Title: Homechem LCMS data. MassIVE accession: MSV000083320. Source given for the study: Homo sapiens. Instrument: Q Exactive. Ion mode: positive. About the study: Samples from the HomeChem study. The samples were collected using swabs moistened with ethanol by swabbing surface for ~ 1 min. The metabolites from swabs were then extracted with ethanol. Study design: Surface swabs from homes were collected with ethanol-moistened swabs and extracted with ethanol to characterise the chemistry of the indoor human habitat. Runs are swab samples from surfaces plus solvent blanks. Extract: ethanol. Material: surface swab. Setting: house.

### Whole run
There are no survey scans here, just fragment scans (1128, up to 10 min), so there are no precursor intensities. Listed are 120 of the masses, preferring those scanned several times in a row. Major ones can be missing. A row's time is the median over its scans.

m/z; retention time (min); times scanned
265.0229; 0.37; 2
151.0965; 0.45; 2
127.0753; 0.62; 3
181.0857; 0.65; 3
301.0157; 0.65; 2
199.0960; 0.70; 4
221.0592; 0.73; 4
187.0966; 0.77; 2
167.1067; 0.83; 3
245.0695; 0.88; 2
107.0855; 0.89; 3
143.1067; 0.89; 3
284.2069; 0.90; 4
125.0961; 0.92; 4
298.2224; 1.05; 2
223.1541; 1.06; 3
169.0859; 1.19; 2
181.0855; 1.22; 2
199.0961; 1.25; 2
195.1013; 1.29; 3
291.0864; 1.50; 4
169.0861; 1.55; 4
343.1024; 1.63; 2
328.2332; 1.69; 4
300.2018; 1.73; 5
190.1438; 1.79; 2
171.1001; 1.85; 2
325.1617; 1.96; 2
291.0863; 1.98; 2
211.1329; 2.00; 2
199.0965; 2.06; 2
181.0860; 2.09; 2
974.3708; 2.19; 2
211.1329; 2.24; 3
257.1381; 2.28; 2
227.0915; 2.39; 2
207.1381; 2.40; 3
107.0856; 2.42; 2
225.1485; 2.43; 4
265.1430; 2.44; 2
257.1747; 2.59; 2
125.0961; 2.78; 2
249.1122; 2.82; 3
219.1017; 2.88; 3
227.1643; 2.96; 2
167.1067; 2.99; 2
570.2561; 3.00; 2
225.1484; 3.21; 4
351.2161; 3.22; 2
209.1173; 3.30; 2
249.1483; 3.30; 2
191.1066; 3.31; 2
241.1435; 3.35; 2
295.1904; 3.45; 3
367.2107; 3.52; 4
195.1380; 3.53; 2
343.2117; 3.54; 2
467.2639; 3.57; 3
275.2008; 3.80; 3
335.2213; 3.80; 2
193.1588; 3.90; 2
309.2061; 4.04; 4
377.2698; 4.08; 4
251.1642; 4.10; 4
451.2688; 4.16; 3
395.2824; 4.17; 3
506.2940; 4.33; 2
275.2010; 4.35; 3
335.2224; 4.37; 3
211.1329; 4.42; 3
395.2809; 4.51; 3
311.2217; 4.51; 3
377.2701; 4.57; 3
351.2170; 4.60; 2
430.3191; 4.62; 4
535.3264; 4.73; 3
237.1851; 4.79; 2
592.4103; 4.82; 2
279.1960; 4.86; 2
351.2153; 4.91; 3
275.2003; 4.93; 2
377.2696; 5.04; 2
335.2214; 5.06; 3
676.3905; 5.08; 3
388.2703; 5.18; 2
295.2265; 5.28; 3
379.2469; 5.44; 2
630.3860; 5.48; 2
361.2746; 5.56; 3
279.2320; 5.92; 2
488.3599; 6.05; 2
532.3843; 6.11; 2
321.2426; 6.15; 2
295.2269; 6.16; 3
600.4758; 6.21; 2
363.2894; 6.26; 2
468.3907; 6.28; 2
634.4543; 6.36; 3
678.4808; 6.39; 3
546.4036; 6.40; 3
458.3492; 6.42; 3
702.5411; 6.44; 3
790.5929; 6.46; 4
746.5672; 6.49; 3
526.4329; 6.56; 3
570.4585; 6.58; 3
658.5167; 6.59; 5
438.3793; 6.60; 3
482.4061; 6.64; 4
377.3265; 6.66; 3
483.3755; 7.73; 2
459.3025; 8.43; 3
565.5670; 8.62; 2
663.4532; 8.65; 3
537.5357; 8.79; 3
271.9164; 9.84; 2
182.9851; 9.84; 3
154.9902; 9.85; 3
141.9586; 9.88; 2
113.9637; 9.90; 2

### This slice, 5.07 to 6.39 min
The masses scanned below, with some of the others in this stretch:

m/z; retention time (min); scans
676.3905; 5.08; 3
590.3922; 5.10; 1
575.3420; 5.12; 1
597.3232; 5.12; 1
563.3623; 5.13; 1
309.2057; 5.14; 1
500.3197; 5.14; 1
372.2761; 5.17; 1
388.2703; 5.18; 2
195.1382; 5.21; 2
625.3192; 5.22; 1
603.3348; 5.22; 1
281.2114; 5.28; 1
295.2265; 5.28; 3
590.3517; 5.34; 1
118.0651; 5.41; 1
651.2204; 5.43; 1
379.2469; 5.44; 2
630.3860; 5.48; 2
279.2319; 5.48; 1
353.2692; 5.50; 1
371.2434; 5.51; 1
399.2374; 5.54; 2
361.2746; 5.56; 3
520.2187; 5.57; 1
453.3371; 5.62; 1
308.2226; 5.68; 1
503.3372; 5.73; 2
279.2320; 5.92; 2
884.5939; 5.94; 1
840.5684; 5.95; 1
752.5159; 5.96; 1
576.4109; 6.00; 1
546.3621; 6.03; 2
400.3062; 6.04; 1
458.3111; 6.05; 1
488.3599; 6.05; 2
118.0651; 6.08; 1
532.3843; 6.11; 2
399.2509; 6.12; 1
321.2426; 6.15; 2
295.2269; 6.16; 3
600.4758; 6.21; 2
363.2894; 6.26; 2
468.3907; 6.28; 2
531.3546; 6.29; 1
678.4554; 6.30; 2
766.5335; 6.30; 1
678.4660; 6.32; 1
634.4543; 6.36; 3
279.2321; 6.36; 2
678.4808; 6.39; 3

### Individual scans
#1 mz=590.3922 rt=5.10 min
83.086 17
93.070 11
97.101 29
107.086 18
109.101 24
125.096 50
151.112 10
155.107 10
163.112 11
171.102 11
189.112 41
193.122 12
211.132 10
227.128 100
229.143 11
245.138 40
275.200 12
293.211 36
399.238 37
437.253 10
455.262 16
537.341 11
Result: Formula candidates: C30H56NO10+, score 0.20. Low-mass fragments fit 171.102 C9H15O3+, 163.112 C11H15O+, 155.107 C9H15O2+, 151.112 C10H15O+, 125.096 C8H13O+, 109.101 C8H13+, 107.086 C8H11+, 97.101 C7H13+, 93.070 C7H9+, 83.086 C6H11+.

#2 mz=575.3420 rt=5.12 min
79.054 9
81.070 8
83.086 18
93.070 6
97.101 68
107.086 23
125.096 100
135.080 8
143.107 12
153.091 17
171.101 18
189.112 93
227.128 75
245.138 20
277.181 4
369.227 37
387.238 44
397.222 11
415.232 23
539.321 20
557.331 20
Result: Best ion formula, uncertain: C29H51O11+.
Peak assignments: 79.054 C6H7+ | 81.070 C6H9+ | 83.086 C6H11+ | 93.070 C7H9+ | 97.101 C7H13+ | 107.086 C8H11+ | 125.096 C8H13O+ | 143.107 C8H15O2+ | 153.091 C9H13O2+ | 171.101 C9H15O3+ | 189.112 C9H17O4+ | 227.128 C12H19O4+ | 245.138 C12H21O5+ | 369.227 C20H33O6+ | 387.238 C20H35O7+ | 397.222 C21H33O7+ | 415.232 C21H35O8+ | 539.321 C29H47O9+ | 557.331 C29H49O10+

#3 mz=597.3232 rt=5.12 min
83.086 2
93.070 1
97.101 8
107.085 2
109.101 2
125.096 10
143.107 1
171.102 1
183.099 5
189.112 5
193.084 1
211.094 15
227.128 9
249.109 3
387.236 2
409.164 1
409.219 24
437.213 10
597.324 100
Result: Best ion formula, uncertain: C29H50NaO11+.
Peak assignments: 83.086 C6H11+ | 93.070 C7H9+ | 97.101 C7H13+ | 107.085 C8H11+ | 109.101 C8H13+ | 125.096 C8H13O+ | 143.107 C8H15O2+ | 171.102 C9H15O3+ | 183.099 C8H16NaO3+ | 189.112 C9H17O4+ | 193.084 C9H14NaO3+ | 211.094 C9H16NaO4+ | 227.128 C12H19O4+ | 387.236 C18H36NaO7+ | 409.219 C20H34NaO7+ | 437.213 C21H34NaO8+ | 597.324 C29H50NaO11+ precursor

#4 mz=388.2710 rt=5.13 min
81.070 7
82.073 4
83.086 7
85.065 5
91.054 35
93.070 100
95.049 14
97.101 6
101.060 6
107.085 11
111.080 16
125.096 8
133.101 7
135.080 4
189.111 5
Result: Best ion formula, uncertain: C20H38NO6+. This scan alone may not settle the call.
Peak assignments: 81.070 C6H9+ | 83.086 C6H11+ | 85.065 C5H9O+ | 91.054 C7H7+ | 93.070 C7H9+ | 95.049 C6H7O+ | 97.101 C7H13+ | 101.060 C5H9O2+ | 107.085 C8H11+ | 111.080 C7H11O+ | 125.096 C8H13O+ | 133.101 C10H13+

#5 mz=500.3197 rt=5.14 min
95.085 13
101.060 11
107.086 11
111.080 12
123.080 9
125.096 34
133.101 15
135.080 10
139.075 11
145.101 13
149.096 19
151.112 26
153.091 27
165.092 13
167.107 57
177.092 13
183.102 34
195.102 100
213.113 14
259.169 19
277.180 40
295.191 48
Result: Ion C26H46NO8+, likely [M+NH4]+ of C26H42O8; structure open. This scan alone may not settle the call.
Peak assignments: 95.085 C7H11+ | 101.060 C5H9O2+ | 107.086 C8H11+ | 111.080 C7H11O+ | 123.080 C8H11O+ | 125.096 C8H13O+ | 133.101 C10H13+ | 139.075 C8H11O2+ | 145.101 C11H13+ | 149.096 C10H13O+ | 151.112 C10H15O+ | 153.091 C9H13O2+ | 165.092 C10H13O2+ | 167.107 C10H15O2+ | 177.092 C11H13O2+ | 183.102 C10H15O3+ | 195.102 C11H15O3+ | 213.113 C11H17O4+ | 259.169 C17H23O2+ | 277.180 C17H25O3+ | 295.191 C17H27O4+

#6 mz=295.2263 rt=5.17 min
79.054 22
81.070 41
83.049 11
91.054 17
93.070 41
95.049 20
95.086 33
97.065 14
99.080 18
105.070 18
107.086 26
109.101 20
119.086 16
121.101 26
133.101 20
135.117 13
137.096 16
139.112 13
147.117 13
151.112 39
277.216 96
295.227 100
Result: Ion C18H31O3+, likely [M+H]+ of C18H30O3; structure open. Likely class: Fatty Acyls.
Peak assignments: 79.054 C6H7+ | 81.070 C6H9+ | 83.049 C5H7O+ | 91.054 C7H7+ | 93.070 C7H9+ | 95.049 C6H7O+ | 95.086 C7H11+ | 97.065 C6H9O+ | 99.080 C6H11O+ | 105.070 C8H9+ | 107.086 C8H11+ | 109.101 C8H13+ | 119.086 C9H11+ | 121.101 C9H13+ | 133.101 C10H13+ | 135.117 C10H15+ | 137.096 C9H13O+ | 139.112 C9H15O+ | 147.117 C11H15+ | 151.112 C10H15O+ | 277.216 C18H29O2+ | 295.227 C18H31O3+ precursor

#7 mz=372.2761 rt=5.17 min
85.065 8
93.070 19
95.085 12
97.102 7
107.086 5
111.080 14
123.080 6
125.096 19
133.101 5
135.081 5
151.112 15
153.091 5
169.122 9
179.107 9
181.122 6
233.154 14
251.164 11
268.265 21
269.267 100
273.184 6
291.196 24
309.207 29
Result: Low-mass fragments fit 169.122 C10H17O2+, 151.112 C10H15O+, 133.101 C10H13+, 125.096 C8H13O+, 123.080 C8H11O+, 111.080 C7H11O+, 107.086 C8H11+, 97.102 C7H13+, 95.085 C7H11+, 93.070 C7H9+, 85.065 C5H9O+.

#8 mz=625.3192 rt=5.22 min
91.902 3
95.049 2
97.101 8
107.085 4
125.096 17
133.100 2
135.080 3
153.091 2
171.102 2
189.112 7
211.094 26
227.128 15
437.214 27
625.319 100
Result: Best ion formula, uncertain: C30H50NaO12+.
Peak assignments: 95.049 C6H7O+ | 97.101 C7H13+ | 107.085 C8H11+ | 125.096 C8H13O+ | 153.091 C9H13O2+ | 171.102 C9H15O3+ | 189.112 C9H17O4+ | 211.094 C9H16NaO4+ | 227.128 C12H19O4+ | 437.214 C21H34NaO8+ | 625.319 C30H50NaO12+ precursor

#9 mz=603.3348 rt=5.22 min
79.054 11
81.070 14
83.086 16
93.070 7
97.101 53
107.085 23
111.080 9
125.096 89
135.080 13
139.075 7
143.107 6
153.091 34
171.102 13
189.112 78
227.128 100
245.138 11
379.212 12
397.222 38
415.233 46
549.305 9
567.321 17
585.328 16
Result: Best ion formula, uncertain: C30H51O12+.
Peak assignments: 79.054 C6H7+ | 81.070 C6H9+ | 83.086 C6H11+ | 93.070 C7H9+ | 97.101 C7H13+ | 107.085 C8H11+ | 111.080 C7H11O+ | 125.096 C8H13O+ | 139.075 C8H11O2+ | 143.107 C8H15O2+ | 153.091 C9H13O2+ | 171.102 C9H15O3+ | 189.112 C9H17O4+ | 227.128 C12H19O4+ | 245.138 C12H21O5+ | 379.212 C21H31O6+ | 397.222 C21H33O7+ | 415.233 C21H35O8+ | 549.305 C30H45O9+ | 585.328 C30H49O11+

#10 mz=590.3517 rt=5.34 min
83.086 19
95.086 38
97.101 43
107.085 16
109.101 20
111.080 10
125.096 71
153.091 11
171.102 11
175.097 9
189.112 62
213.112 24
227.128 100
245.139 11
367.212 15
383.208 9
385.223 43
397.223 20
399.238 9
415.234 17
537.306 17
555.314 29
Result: Formula candidates: C29H52NO11+, score 0.13. Precursor loses H2O + NH3 to 555.314. Low-mass fragments fit 171.102 C9H15O3+, 153.091 C9H13O2+, 125.096 C8H13O+, 111.080 C7H11O+, 109.101 C8H13+, 107.085 C8H11+, 97.101 C7H13+, 95.086 C7H11+, 83.086 C6H11+.

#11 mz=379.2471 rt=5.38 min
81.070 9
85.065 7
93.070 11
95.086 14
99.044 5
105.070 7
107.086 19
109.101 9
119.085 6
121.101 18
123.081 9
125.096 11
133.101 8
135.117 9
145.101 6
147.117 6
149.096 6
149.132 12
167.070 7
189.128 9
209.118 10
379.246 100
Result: Best ion formula, uncertain: C22H35O5+. This scan alone may not settle the call.
Peak assignments: 81.070 C6H9+ | 85.065 C5H9O+ | 93.070 C7H9+ | 95.086 C7H11+ | 99.044 C5H7O2+ | 105.070 C8H9+ | 107.086 C8H11+ | 109.101 C8H13+ | 119.085 C9H11+ | 121.101 C9H13+ | 123.081 C8H11O+ | 125.096 C8H13O+ | 133.101 C10H13+ | 135.117 C10H15+ | 145.101 C11H13+ | 147.117 C11H15+ | 149.096 C10H13O+ | 149.132 C11H17+ | 167.070 C9H11O3+ | 189.128 C13H17O+ | 209.118 C12H17O3+ | 379.246 C22H35O5+ precursor

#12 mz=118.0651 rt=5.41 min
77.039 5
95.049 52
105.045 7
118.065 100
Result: Best ion formula, uncertain: C8H8N+.

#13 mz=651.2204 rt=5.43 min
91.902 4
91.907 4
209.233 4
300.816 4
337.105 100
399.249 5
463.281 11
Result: Best ion formula, uncertain: C36H36NaO10+.
Peak assignments: 337.105 C18H18NaO5+

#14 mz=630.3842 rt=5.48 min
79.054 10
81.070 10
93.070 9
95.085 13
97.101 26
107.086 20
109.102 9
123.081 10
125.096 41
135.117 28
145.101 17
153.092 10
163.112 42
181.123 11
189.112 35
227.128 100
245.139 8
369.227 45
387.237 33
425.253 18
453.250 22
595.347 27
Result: Ion C32H56NO11+, likely [M+NH4]+ of C32H52O11; structure open.
Peak assignments: 79.054 C6H7+ | 81.070 C6H9+ | 93.070 C7H9+ | 95.085 C7H11+ | 97.101 C7H13+ | 107.086 C8H11+ | 109.102 C8H13+ | 123.081 C8H11O+ | 125.096 C8H13O+ | 135.117 C10H15+ | 145.101 C11H13+ | 153.092 C9H13O2+ | 163.112 C11H15O+ | 181.123 C11H17O2+ | 189.112 C9H17O4+ | 227.128 C12H19O4+ | 245.139 C12H21O5+ | 369.227 C20H33O6+ | 387.237 C20H35O7+ | 425.253 C23H37O7+ | 453.250 C24H37O8+ | 595.347 C32H51O10+

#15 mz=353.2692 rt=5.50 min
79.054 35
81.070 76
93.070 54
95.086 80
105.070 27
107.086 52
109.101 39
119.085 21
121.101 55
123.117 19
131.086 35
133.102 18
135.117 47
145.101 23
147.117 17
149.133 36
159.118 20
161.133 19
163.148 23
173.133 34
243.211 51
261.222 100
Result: Tentatively the lipid MG 18:3 (C21H36O4, [M+H]+).
Peak assignments: 79.054 C6H7+ | 81.070 C6H9+ | 93.070 C7H9+ | 95.086 C7H11+ | 105.070 C8H9+ | 107.086 C8H11+ | 109.101 C8H13+ | 119.085 C9H11+ | 121.101 C9H13+ | 123.117 C9H15+ | 131.086 C10H11+ | 133.102 C10H13+ | 135.117 C10H15+ | 145.101 C11H13+ | 147.117 C11H15+ | 149.133 C11H17+ | 159.118 C12H15+ | 161.133 C12H17+ | 163.148 C12H19+ | 173.133 C13H17+ | 243.211 C18H27+ | 261.222 C18H29O+

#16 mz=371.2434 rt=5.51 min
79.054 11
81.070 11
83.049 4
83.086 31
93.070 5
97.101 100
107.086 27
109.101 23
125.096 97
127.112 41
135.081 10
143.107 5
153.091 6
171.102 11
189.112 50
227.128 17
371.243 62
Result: Ion C20H35O6+, likely [M+H]+ of C20H34O6; structure open.
Peak assignments: 79.054 C6H7+ | 81.070 C6H9+ | 83.049 C5H7O+ | 83.086 C6H11+ | 93.070 C7H9+ | 97.101 C7H13+ | 107.086 C8H11+ | 109.101 C8H13+ | 125.096 C8H13O+ | 127.112 C8H15O+ | 143.107 C8H15O2+ | 153.091 C9H13O2+ | 171.102 C9H15O3+ | 189.112 C9H17O4+ | 227.128 C12H19O4+ | 371.243 C20H35O6+ precursor

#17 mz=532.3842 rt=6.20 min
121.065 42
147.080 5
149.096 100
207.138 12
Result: [M+NH4]+ of C28H50O8; best candidate, uncertain: CC(C)(C)CC(C)(C)c1ccc(OCCOCCOCCOCCOCCOCCOCCO)cc1. This scan alone may not settle the call.
Peak assignments: 121.065 C8H9O+ | 147.080 C10H11O+ | 149.096 C10H13O+ | 207.138 C13H19O2+
Possible structures for C28H50O8 [M+NH4]+ (probability): CC(C)(C)CC(C)(C)c1ccc(OCCOCCOCCOCCOCCOCCOCCO)cc1 55% | something else 45%

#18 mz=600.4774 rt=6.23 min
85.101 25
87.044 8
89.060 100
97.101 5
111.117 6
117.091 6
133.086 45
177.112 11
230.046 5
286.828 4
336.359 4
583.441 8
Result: Low-mass fragments fit 133.086 C6H13O3+, 117.091 C6H13O2+, 111.117 C8H15+, 89.060 C4H9O2+, 87.044 C4H7O2+, 85.101 C6H13+. Often a marker: 133.086 (polyethylene glycol unit), 89.060 (polyethylene glycol unit); isomers are possible.

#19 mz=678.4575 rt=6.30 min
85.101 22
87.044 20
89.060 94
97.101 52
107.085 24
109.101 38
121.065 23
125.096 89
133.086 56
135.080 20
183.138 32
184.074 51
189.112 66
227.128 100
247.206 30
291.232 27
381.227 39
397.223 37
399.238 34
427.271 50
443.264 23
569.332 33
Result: Formula candidates: C38H64NO9+, score 0.76. Under C38H64NO9+: assigned product ions: 443.264 C23H39O8+, 399.238 C21H35O7+, 397.223 C21H33O7+, 381.227 C21H33O6+, 291.232 C19H31O2+, 247.206 C17H27O+, 227.128 C12H19O4+, 189.112 C9H17O4+, 183.138 C11H19O2+, 125.096 C8H13O+, 121.065 C8H9O+, 109.101 C8H13+, 107.085 C8H11+, 97.101 C7H13+, 87.044 C4H7O2+, 85.101 C6H13+.

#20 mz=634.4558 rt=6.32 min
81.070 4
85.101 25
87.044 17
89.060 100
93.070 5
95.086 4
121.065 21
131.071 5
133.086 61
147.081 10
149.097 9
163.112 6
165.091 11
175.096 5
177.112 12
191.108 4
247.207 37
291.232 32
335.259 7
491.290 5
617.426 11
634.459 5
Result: [M+NH4]+ of C33H60O10; best candidate, uncertain: Nonoxynol-9, CCCCCCCCCc1ccc(OCCOCCOCCOCCOCCOCCOCCOCCOCCO)cc1.
Peak assignments: 81.070 C6H9+ | 85.101 C6H13+ | 87.044 C4H7O2+ | 89.060 C4H9O2+ | 93.070 C7H9+ | 95.086 C7H11+ | 121.065 C8H9O+ | 131.071 C6H11O3+ | 133.086 C6H13O3+ | 147.081 C10H11O+ | 149.097 C10H13O+ | 163.112 C11H15O+ | 165.091 C10H13O2+ | 175.096 C8H15O4+ | 177.112 C8H17O4+ | 247.207 C17H27O+ | 291.232 C19H31O2+ | 335.259 C21H35O3+ | 617.426 C33H61O10+ | 634.459 C33H64NO10+ precursor
Possible structures for C33H60O10 [M+NH4]+ (probability): Nonoxynol-9, CCCCCCCCCc1ccc(OCCOCCOCCOCCOCCOCCOCCOCCOCCO)cc1 53% | CCCCCCC(C)(C)c1ccc(OCCOCCOCCOCCOCCOCCOCCOCCOCCO)cc1 8% | CCC(C)CC(C)(CC)c1ccc(OCCOCCOCCOCCOCCOCCOCCOCCOCCO)cc1 6% | CCC(C)CCC(CC)c1ccc(OCCOCCOCCOCCOCCOCCOCCOCCOCCO)cc1 6% | something else 27%

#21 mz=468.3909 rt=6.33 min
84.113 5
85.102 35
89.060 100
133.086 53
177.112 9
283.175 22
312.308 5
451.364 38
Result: Ion C24H54NO7+, likely [M+NH4]+ of C24H50O7; structure open. Likely class: Organooxygen compounds.
Peak assignments: 85.102 C6H13+ | 283.175 C12H27O7+ | 451.364 C24H51O7+
Possible structures for C24H50O7 [M+NH4]+ (probability): Hexaethylene glycol monododecyl ether, CCCCCCCCCCCCOCCOCCOCCOCCOCCOCCO 38% | CCCCCCCCCCC(C)OCCOCCOCCOCCOCCOCCO (in silico) 5% | something else 57%

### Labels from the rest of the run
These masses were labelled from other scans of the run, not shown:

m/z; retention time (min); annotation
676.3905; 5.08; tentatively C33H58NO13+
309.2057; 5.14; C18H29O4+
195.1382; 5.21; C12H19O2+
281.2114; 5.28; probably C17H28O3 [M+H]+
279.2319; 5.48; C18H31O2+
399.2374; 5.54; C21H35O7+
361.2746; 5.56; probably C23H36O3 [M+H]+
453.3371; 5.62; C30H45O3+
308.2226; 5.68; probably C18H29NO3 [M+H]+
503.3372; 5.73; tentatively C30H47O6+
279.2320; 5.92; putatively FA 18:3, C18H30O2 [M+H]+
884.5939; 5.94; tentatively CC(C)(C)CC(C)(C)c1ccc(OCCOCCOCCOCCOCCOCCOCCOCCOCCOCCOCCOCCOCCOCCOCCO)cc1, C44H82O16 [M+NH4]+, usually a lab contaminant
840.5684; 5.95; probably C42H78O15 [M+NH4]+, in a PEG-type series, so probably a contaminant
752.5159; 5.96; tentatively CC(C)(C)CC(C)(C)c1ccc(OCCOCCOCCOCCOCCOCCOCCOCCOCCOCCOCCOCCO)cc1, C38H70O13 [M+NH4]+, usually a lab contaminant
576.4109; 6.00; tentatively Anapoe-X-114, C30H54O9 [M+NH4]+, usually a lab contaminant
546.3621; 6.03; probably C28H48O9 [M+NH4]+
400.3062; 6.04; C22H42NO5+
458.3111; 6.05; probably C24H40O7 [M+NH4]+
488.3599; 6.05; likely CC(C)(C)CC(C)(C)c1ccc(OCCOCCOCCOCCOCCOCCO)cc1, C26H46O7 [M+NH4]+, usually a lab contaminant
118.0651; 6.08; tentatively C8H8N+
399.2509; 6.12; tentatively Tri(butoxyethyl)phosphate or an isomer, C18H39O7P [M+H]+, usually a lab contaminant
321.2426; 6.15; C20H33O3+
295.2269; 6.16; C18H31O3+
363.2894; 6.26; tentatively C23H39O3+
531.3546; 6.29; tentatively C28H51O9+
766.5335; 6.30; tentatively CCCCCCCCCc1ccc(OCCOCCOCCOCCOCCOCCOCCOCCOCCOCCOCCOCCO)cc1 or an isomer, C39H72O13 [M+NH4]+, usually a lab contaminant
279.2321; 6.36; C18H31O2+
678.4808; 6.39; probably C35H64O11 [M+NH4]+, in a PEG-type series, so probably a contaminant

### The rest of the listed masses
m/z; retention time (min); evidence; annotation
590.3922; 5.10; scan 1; unlabelled
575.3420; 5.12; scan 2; tentatively C29H51O11+
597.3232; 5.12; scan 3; tentatively C29H50NaO11+
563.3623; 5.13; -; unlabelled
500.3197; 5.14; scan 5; probably C26H42O8 [M+NH4]+
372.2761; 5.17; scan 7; unlabelled
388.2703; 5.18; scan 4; tentatively C20H38NO6+
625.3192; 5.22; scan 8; tentatively C30H50NaO12+
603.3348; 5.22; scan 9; tentatively C30H51O12+
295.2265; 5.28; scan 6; probably C18H30O3 [M+H]+
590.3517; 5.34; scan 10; unlabelled
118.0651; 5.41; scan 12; tentatively C8H8N+
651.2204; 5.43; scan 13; tentatively C36H36NaO10+
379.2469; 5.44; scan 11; tentatively C22H35O5+
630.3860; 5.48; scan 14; probably C32H52O11 [M+NH4]+
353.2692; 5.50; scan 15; tentatively MG 18:3, C21H36O4 [M+H]+
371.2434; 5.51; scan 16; probably C20H34O6 [M+H]+
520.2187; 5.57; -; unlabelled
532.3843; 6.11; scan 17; tentatively CC(C)(C)CC(C)(C)c1ccc(OCCOCCOCCOCCOCCOCCOCCO)cc1, C28H50O8 [M+NH4]+, usually a lab contaminant
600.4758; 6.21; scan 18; unlabelled
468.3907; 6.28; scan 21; probably C24H50O7 [M+NH4]+
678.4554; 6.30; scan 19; unlabelled
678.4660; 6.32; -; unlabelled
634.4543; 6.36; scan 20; tentatively Nonoxynol-9, C33H60O10 [M+NH4]+, usually a lab contaminant